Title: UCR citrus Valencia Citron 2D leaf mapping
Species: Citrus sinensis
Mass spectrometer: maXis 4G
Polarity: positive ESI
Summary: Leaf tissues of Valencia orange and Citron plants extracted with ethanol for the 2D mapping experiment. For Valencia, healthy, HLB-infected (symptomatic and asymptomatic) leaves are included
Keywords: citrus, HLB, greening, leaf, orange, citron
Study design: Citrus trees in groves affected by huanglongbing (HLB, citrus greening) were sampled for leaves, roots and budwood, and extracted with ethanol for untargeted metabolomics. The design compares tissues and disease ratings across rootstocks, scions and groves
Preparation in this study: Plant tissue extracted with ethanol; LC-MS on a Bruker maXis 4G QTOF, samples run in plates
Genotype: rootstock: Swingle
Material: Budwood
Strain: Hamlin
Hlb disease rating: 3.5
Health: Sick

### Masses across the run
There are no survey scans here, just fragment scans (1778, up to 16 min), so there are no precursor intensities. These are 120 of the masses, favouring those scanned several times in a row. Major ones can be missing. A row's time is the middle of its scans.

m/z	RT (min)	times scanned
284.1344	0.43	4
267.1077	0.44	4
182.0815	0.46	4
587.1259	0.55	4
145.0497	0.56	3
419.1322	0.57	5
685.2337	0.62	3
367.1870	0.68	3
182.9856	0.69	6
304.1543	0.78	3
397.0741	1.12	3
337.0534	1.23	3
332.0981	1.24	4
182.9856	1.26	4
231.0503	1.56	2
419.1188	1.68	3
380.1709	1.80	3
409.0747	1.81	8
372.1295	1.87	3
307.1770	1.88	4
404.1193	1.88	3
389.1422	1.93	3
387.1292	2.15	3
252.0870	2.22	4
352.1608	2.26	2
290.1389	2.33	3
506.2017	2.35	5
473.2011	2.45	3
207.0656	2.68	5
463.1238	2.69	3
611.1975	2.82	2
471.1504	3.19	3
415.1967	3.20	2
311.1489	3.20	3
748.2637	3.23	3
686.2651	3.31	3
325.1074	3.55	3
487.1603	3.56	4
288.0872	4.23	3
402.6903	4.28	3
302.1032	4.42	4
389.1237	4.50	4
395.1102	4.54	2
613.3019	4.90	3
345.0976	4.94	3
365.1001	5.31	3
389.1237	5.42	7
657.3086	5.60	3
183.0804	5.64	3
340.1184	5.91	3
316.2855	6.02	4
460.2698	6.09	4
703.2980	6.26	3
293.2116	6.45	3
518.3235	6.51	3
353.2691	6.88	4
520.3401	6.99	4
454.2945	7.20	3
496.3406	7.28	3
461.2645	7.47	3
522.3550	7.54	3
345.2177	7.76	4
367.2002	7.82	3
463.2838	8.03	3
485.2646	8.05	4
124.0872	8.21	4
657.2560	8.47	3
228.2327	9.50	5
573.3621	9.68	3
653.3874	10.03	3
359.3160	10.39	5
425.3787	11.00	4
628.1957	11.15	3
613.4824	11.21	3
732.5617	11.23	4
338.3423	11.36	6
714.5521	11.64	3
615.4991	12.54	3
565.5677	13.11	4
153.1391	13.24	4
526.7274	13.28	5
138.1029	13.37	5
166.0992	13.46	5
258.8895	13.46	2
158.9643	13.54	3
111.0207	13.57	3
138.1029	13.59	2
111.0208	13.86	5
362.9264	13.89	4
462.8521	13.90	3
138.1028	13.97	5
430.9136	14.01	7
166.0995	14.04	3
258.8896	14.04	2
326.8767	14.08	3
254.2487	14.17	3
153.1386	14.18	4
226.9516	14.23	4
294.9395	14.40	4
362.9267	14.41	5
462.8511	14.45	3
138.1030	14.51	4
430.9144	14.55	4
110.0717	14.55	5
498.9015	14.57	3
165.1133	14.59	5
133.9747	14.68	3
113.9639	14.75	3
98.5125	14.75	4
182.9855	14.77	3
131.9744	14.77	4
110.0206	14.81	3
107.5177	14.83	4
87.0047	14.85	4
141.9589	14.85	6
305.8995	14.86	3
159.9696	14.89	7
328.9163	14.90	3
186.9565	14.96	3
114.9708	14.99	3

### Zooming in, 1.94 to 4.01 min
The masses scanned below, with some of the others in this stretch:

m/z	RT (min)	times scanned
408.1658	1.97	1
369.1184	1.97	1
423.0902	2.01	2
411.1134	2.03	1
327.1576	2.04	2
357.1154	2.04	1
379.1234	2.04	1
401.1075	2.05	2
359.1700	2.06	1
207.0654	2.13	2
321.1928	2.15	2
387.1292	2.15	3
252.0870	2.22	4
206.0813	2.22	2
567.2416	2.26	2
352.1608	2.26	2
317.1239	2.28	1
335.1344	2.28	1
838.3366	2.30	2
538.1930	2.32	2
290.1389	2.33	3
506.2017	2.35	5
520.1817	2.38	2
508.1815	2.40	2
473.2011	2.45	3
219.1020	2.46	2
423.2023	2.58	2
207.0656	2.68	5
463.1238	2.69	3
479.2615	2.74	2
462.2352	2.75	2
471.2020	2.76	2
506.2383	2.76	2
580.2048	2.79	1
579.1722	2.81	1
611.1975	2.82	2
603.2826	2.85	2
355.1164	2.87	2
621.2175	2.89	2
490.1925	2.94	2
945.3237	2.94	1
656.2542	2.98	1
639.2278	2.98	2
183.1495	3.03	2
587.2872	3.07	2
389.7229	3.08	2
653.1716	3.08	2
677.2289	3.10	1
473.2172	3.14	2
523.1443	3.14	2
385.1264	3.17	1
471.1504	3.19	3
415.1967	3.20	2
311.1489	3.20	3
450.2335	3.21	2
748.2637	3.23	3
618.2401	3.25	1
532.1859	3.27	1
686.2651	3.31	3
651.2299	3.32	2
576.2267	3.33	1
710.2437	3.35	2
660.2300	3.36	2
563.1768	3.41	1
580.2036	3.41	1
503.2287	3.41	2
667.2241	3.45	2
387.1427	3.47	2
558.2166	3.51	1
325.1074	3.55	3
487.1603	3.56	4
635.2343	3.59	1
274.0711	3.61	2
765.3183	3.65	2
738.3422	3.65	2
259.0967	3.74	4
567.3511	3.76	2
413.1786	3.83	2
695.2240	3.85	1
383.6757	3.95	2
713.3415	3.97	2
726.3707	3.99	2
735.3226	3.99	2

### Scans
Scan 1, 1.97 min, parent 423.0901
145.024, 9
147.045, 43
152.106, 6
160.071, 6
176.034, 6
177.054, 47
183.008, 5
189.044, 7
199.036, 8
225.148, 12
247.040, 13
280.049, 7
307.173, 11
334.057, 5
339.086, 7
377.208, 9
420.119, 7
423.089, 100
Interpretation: Likely formula C17H20O11 ([M+Na]+, ion C17H20NaO11+). This scan alone may not settle the call.
Chance of each structure for C17H20O11 [M+Na]+:
COc1cc(C=CC(=O)OC(C(=O)O)C(O)C(OC)C(O)C(=O)O)ccc1O, p=0.10
none of these, p=0.90
Fragment ions:
423.089 = C17H20NaO11+ precursor
199.036 = C10H8NaO3+
177.054 = C10H9O3+
147.045 = C9H7O2+

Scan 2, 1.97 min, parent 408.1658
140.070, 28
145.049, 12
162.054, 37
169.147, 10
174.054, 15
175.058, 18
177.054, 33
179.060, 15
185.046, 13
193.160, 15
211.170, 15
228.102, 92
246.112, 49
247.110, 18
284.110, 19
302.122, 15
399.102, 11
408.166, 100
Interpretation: Ion formula probably C20H26NO8+.
Fragment ions:
408.166 = C20H26NO8+ precursor
302.122 = C13H20NO7+
284.110 = C13H18NO6+
247.110 = C18H15O+
246.112 = C14H16NO3+
228.102 = C14H14NO2+
193.160 = C13H21O+
177.054 = C10H9O3+
175.058 = C7H11O5+
174.054 = C10H8NO2+
162.054 = C9H8NO2+
145.049 = C6H9O4+
140.070 = C7H10NO2+

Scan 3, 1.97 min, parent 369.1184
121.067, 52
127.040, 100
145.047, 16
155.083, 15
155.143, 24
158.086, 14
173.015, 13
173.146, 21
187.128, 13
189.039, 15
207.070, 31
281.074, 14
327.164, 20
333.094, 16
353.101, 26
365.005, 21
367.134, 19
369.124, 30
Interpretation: Ion formula probably C17H21O9+. This scan alone may not settle the call. Some main peaks are unassigned, so the spectrum may be mixed.

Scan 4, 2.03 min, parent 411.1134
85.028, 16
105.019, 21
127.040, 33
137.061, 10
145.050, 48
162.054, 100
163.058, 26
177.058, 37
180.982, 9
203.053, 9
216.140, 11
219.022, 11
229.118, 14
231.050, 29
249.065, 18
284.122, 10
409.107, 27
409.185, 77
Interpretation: Ion formula probably C18H20NO10+. The selected precursor is its M+1 isotope peak.

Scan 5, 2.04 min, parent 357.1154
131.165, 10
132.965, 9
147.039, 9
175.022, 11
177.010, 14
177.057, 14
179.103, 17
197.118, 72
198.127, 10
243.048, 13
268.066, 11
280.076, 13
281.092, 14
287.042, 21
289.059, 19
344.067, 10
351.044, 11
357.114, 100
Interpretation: Composition C14H22NaO9+; not identified further. This scan alone may not settle the call.

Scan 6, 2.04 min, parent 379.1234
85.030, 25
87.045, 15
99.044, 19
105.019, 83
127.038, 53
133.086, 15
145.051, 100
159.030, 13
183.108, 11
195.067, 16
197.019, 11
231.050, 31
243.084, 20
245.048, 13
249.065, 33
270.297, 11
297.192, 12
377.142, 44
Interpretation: Ion formula probably C15H23O11+.

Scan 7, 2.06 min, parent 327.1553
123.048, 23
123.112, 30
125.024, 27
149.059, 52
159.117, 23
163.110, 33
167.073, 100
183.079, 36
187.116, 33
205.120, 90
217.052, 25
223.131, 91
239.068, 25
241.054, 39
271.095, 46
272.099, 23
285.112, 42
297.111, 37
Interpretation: Fragments with one fitting formula: 159.117 C12H15+.

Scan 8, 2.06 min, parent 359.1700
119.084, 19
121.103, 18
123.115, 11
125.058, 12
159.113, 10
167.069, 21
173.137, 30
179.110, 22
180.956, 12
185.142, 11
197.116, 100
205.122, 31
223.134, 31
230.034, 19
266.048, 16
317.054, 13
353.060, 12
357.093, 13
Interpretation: Ion formula probably C17H27O8+. Some main peaks are unassigned, so the spectrum may be mixed.

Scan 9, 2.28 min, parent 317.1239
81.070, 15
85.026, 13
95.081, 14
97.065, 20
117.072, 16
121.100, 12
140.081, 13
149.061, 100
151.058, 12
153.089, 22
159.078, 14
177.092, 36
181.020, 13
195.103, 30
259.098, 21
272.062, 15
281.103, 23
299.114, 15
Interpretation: Ion formula probably C14H21O8+. This scan alone may not settle the call. Some main peaks are unassigned, so the spectrum may be mixed.

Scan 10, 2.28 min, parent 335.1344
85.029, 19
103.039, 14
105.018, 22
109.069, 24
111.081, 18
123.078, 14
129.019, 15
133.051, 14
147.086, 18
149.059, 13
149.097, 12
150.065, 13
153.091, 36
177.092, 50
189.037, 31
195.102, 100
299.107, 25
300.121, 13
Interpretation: Ion formula probably C14H23O9+. Another ion of the same compound would help confirm this.
Fragment ions:
195.102 = C11H15O3+
177.092 = C11H13O2+
153.091 = C9H13O2+
149.097 = C10H13O+
149.059 = C9H9O2+
133.051 = C5H9O4+
129.019 = C5H5O4+
111.081 = C7H11O+
105.018 = C3H5O4+
103.039 = C4H7O3+
85.029 = C4H5O2+

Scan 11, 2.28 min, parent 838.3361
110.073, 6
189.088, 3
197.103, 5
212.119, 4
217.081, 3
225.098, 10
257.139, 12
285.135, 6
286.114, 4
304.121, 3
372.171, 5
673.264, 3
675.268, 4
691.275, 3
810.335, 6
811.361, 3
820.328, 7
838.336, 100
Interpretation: Losses from the precursor: H2O to 820.328, CO to 810.335.

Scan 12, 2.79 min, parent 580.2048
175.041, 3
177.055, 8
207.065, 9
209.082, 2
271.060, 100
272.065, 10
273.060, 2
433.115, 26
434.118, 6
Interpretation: Ion formula probably C27H34NO13+.
Fragment ions:
271.060 = C15H11O5+
207.065 = C11H11O4+
177.055 = C10H9O3+

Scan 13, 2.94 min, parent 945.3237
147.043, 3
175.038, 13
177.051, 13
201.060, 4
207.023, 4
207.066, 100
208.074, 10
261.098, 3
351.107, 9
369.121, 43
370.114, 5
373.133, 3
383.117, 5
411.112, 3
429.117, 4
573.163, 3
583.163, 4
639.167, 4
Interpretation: Likely formula C42H56O24 ([M+H]+, ion C42H57O24+).
Fragment ions:
429.117 = C22H21O9+
383.117 = C14H23O12+
369.121 = C17H21O9+
351.107 = C17H19O8+
207.066 = C11H11O4+
175.038 = C10H7O3+

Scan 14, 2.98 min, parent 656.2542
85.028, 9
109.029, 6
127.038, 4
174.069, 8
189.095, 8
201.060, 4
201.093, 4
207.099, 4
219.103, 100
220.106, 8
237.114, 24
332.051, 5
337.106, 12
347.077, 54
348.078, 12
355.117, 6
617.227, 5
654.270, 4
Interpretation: Ion formula probably C30H42NO15+.
Fragment ions:
355.117 = C20H19O6+
347.077 = C17H15O8+
337.106 = C20H17O5+
219.103 = C13H15O3+
127.038 = C6H7O3+
109.029 = C6H5O2+
85.028 = C4H5O2+

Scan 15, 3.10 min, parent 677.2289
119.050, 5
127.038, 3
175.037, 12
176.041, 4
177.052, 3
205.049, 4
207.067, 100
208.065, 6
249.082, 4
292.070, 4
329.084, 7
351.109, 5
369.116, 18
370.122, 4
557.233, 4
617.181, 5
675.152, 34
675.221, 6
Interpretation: Ion formula probably C29H41O18+.
Fragment ions:
369.116 = C17H21O9+
351.109 = C17H19O8+
329.084 = C14H17O9+
207.067 = C11H11O4+
119.050 = C8H7O+

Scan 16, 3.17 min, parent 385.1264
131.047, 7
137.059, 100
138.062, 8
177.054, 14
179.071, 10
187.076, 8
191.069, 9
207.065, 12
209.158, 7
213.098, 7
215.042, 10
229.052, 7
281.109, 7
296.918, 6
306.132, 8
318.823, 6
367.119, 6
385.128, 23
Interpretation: Ion formula probably C21H21O7+.
Fragment ions:
385.128 = C21H21O7+ precursor
367.119 = C21H19O6+ (loss of H2O)
207.065 = C11H11O4+
191.069 = C11H11O3+
187.076 = C12H11O2+
179.071 = C10H11O3+
177.054 = C10H9O3+
137.059 = C8H9O2+

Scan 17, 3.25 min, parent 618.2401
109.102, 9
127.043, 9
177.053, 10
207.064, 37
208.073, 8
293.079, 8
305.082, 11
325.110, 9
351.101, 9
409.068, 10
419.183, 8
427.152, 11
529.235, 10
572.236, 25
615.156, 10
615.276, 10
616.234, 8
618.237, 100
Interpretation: Losses from the precursor: CH2O2 to 572.236. Fragments with one fitting formula: 109.102 C8H13+.

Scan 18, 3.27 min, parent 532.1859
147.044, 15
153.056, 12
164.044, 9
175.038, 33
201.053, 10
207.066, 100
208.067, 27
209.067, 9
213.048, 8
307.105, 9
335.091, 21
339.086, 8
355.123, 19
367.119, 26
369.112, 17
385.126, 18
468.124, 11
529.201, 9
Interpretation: Unknown.

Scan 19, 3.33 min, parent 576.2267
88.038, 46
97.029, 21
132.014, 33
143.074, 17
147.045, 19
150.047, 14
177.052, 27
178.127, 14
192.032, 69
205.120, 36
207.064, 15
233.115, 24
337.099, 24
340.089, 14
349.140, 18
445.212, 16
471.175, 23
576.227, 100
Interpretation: Fragments with one fitting formula: 97.029 C5H5O2+, 88.038 C3H6NO2+.

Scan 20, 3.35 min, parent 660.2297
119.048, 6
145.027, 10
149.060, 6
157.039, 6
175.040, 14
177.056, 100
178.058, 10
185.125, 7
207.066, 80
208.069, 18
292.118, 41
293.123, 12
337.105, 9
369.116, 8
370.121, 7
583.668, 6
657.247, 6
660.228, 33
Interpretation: Likely formula C32H37NO14 ([M+H]+, ion C32H38NO14+).
Fragment ions:
660.228 = C32H38NO14+ precursor
369.116 = C17H21O9+
337.105 = C20H17O5+
292.118 = C15H18NO5+
207.066 = C11H11O4+
177.056 = C10H9O3+
175.040 = C10H7O3+
149.060 = C9H9O2+
145.027 = C9H5O2+
119.048 = C8H7O+

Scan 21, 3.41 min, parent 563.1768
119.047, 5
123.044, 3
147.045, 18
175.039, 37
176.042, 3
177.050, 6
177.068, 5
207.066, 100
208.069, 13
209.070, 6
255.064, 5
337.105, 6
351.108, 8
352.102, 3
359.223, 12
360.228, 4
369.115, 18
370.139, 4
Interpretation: Likely formula C27H30O13 ([M+H]+, ion C27H31O13+).
Fragment ions:
351.108 = C17H19O8+
337.105 = C20H17O5+
255.064 = C15H11O4+
207.066 = C11H11O4+
177.068 = C14H9+
175.039 = C10H7O3+
147.045 = C9H7O2+

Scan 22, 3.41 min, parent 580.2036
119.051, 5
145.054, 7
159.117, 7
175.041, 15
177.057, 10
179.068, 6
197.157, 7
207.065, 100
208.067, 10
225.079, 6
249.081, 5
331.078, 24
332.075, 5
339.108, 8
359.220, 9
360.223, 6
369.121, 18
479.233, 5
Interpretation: Comes out with scan 21, and the two masses fit one molecule, C27H30O13, as [M+H]+ there and [M+NH4]+ here. That would make the ion C27H34NO13+.
Fragment ions:
359.220 = C22H31O4+
339.108 = C16H19O8+
332.075 = C16H14NO7+
331.078 = C17H15O7+
207.065 = C11H11O4+
159.117 = C12H15+

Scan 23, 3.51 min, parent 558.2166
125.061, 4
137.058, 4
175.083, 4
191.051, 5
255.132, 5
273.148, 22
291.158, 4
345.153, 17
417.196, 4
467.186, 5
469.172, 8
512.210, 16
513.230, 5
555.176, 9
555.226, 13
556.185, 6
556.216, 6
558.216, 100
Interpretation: Losses from the precursor: CH2O2 to 512.210, C2H8NO4P to 417.196. Fragments with one fitting formula: 125.061 C7H9O2+.

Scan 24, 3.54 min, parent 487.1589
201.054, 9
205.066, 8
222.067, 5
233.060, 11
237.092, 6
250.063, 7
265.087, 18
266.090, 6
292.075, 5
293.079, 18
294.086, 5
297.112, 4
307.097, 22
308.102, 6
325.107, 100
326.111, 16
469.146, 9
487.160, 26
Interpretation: Composition C25H27O10+; not identified further.
Fragment ions:
487.160 = C25H27O10+ precursor
469.146 = C25H25O9+ (loss of H2O)
325.107 = C19H17O5+
307.097 = C19H15O4+
297.112 = C18H17O4+
293.079 = C18H13O4+
265.087 = C17H13O3+
237.092 = C16H13O2+
233.060 = C16H9O2+
205.066 = C15H9O+
201.054 = C12H9O3+

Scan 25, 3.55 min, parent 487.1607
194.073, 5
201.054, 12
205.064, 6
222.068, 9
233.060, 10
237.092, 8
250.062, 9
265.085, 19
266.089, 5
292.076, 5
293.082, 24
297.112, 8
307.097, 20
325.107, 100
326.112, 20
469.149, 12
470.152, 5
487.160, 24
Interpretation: Composition C25H27O10+; not identified further.
Fragment ions:
487.160 = C25H27O10+ precursor
469.149 = C25H25O9+ (loss of H2O)
325.107 = C19H17O5+
307.097 = C19H15O4+
297.112 = C18H17O4+
293.082 = C18H13O4+
265.085 = C17H13O3+
237.092 = C16H13O2+
233.060 = C16H9O2+
205.064 = C15H9O+
201.054 = C12H9O3+

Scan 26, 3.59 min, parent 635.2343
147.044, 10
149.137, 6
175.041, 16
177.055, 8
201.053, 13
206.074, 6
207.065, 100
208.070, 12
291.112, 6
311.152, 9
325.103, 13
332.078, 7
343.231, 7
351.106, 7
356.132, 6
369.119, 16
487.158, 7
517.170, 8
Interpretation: Ion formula probably C31H39O14+.
Fragment ions:
517.170 = C26H29O11+
487.158 = C25H27O10+
369.119 = C17H21O9+
351.106 = C17H19O8+
207.065 = C11H11O4+
201.053 = C12H9O3+
177.055 = C10H9O3+
147.044 = C9H7O2+

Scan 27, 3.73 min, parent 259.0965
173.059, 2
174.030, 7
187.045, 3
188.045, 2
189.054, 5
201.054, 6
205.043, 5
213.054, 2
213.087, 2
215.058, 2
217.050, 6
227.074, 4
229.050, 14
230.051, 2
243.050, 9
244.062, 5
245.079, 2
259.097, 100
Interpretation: Composition C15H15O4+; not identified further.
Chance of each structure for C15H14O4 [M+H]+:
5-Methoxyseselin, COc1cc2c(c3oc(=O)ccc13)C=CC(C)(C)O2, p=0.24
4-methoxy-8,8-dimethylpyrano[2,3-f]chromen-2-one, COc1cc(=O)oc2c3c(ccc12)OC(C)(C)C=C3, p=0.13
3-methoxy-8,8-dimethylpyrano[2,3-f]chromen-2-one, COc1cc2ccc3c(c2oc1=O)C=CC(C)(C)O3, p=0.04
none of these, p=0.59
Fragment ions:
259.097 = C15H15O4+ precursor
245.079 = C14H13O4+ (loss of CH2)
229.050 = C13H9O4+ (loss of C2H6)
217.050 = C12H9O4+ (loss of C3H6)
213.054 = C13H9O3+ (loss of C2H6O)
201.054 = C12H9O3+ (loss of C3H6O)
189.054 = C11H9O3+ (loss of C4H6O)
173.059 = C11H9O2+ (loss of C4H6O2)

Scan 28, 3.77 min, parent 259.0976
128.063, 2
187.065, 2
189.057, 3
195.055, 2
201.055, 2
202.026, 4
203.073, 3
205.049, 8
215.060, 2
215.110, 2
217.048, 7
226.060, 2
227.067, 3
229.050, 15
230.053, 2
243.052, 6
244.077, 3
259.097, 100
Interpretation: Composition C15H15O4+; not identified further.
Fragment ions:
259.097 = C15H15O4+ precursor
229.050 = C13H9O4+ (loss of C2H6)
217.048 = C12H9O4+ (loss of C3H6)
205.049 = C11H9O4+ (loss of C4H6)
201.055 = C12H9O3+ (loss of C3H6O)

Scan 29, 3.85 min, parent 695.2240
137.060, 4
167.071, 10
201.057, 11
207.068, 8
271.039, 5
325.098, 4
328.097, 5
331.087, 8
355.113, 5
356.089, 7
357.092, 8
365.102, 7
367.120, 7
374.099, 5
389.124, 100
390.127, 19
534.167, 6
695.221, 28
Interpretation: Ion formula probably C32H39O17+. This scan alone may not settle the call.
Fragment ions:
695.221 = C32H39O17+ precursor
389.124 = C20H21O8+
365.102 = C21H17O6+
355.113 = C27H15O+
331.087 = C10H19O12+
167.071 = C9H11O3+
137.060 = C8H9O2+

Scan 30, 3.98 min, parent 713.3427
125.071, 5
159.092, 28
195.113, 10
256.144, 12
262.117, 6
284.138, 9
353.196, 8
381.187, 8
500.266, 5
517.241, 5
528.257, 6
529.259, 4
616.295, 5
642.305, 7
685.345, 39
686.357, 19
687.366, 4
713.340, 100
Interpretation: Likely formula C37H44N8O7 ([M+H]+, ion C37H45N8O7+). Likely class: Carboxylic acids and derivatives.
Chance of each structure for C37H44N8O7 [M+H]+:
CC1NC(=O)CNC(=O)CNC(=O)C(Cc2ccccc2)NC(=O)C(Cc2c[nH]c3ccccc23)NC(=O)C2CCCN2C(=O)C2CCCN2C1=O (in silico), p=0.21
none of these, p=0.79
Fragment ions:
713.340 = C37H45N8O7+ precursor
685.345 = C36H45N8O6+ (loss of CO)
642.305 = C34H40N7O6+ (loss of C3H5NO)
284.138 = C16H18N3O2+
256.144 = C15H18N3O+
195.113 = C10H15N2O2+
159.092 = C10H11N2+
125.071 = C6H9N2O+

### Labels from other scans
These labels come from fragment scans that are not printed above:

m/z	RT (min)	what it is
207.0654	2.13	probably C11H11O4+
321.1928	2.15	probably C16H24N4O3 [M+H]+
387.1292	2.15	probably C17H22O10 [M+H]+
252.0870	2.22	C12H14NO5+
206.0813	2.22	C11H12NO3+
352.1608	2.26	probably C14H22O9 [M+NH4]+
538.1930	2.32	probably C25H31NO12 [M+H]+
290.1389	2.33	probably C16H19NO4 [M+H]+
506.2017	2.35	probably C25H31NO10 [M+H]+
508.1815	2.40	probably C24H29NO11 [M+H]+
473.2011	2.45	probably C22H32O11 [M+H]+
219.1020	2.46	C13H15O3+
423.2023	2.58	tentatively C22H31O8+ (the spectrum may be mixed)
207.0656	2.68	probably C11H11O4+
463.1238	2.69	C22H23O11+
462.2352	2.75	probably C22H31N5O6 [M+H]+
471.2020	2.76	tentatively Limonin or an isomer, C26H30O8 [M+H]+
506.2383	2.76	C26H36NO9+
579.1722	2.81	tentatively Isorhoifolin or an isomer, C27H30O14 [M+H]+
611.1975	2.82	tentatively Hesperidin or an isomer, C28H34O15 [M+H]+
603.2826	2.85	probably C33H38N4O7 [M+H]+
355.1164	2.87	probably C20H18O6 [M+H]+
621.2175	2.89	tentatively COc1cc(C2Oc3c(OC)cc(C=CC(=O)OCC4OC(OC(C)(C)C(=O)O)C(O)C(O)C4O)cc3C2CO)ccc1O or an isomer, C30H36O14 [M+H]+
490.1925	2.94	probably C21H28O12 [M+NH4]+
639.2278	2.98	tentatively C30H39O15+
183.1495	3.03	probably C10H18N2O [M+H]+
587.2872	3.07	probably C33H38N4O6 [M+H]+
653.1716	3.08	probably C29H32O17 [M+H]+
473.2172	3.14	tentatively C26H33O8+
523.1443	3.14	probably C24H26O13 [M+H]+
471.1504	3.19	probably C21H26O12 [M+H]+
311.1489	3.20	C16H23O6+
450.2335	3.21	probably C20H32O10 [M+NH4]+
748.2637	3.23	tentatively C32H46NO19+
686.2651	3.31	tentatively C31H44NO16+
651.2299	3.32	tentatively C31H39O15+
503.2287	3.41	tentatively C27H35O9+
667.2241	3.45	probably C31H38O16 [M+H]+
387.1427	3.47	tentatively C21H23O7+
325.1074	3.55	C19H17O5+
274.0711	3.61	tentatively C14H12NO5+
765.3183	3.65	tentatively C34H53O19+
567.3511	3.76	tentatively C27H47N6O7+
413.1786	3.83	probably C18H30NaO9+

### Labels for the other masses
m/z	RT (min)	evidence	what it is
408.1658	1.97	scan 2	tentatively C20H26NO8+
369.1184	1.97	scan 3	tentatively C17H21O9+ (the spectrum may be mixed)
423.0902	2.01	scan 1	probably C17H20O11 [M+Na]+
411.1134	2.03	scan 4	perhaps an isotope peak of C18H20NO10+
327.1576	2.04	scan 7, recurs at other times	unlabelled (perhaps background, or a peak's tail)
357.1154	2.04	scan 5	probably C14H22NaO9+
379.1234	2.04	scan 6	tentatively C15H23O11+
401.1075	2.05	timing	probably [M+H]+ of the molecule that gives 423.0902 (C17H20O11)
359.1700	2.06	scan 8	tentatively C17H27O8+ (the spectrum may be mixed)
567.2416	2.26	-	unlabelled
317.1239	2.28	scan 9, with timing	probably [M+H-H2O]+ of the molecule that gives 352.1608 (C14H22O9)
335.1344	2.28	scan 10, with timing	probably [M+H]+ of the molecule that gives 352.1608 (C14H22O9)
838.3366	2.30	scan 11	unlabelled
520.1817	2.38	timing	probably [M+H-H2O]+ of the molecule that gives 538.1930 (C25H31NO12)
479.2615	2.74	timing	probably [M+NH4]+ of the molecule that gives 462.2352 (C22H31N5O6)
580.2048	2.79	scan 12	tentatively C27H34NO13+
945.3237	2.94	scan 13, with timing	probably [2M+H]+ of the molecule that gives 490.1925 (C21H28O12)
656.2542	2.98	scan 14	tentatively C30H42NO15+
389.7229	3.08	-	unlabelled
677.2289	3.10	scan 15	tentatively C29H41O18+
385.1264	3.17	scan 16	tentatively C21H21O7+
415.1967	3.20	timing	probably [M+H-H2O]+ of the molecule that gives 450.2335 (C20H32O10)
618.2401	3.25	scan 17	unlabelled
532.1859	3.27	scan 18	unlabelled
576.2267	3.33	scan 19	unlabelled
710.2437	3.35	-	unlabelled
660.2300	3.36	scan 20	probably C32H37NO14 [M+H]+
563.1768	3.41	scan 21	probably C27H30O13 [M+H]+
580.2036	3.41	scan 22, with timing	probably [M+NH4]+ of the molecule that gives 563.1768 (C27H30O13)
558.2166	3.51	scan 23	unlabelled
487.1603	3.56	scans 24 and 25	C25H27O10+
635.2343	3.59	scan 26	tentatively C31H39O14+
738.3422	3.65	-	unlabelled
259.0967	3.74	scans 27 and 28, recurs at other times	C15H15O4+ (perhaps background, or a peak's tail)
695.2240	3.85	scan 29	tentatively C32H39O17+
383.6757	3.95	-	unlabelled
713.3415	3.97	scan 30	probably C37H44N8O7 [M+H]+
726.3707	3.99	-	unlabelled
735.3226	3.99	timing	probably [M+Na]+ of the molecule that gives 713.3415 (C37H44N8O7)

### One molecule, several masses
- At 2.01 min, 2 masses probably come from one molecule, C17H20O11: 423.0902 [M+Na]+ and 401.1075 [M+H]+.
- At 2.26 min, 3 masses probably come from one molecule, C14H22O9: 352.1608 [M+NH4]+, 335.1344 [M+H]+ and 317.1239 [M+H-H2O]+.
- At 2.32 min, 2 masses probably come from one molecule, C25H31NO12: 538.1930 [M+H]+ and 520.1817 [M+H-H2O]+.
- At 2.75 min, 2 masses probably come from one molecule, C22H31N5O6: 462.2352 [M+H]+ and 479.2615 [M+NH4]+.
- At 2.94 min, 2 masses probably come from one molecule, C21H28O12: 490.1925 [M+NH4]+ and 945.3237 [2M+H]+.
- At 3.21 min, 2 masses probably come from one molecule, C20H32O10: 450.2335 [M+NH4]+ and 415.1967 [M+H-H2O]+.
- At 3.41 min, 2 masses probably come from one molecule, C27H30O13: 563.1768 [M+H]+ and 580.2036 [M+NH4]+.
- At 3.97 min, 2 masses probably come from one molecule, C37H44N8O7: 713.3415 [M+H]+ and 735.3226 [M+Na]+.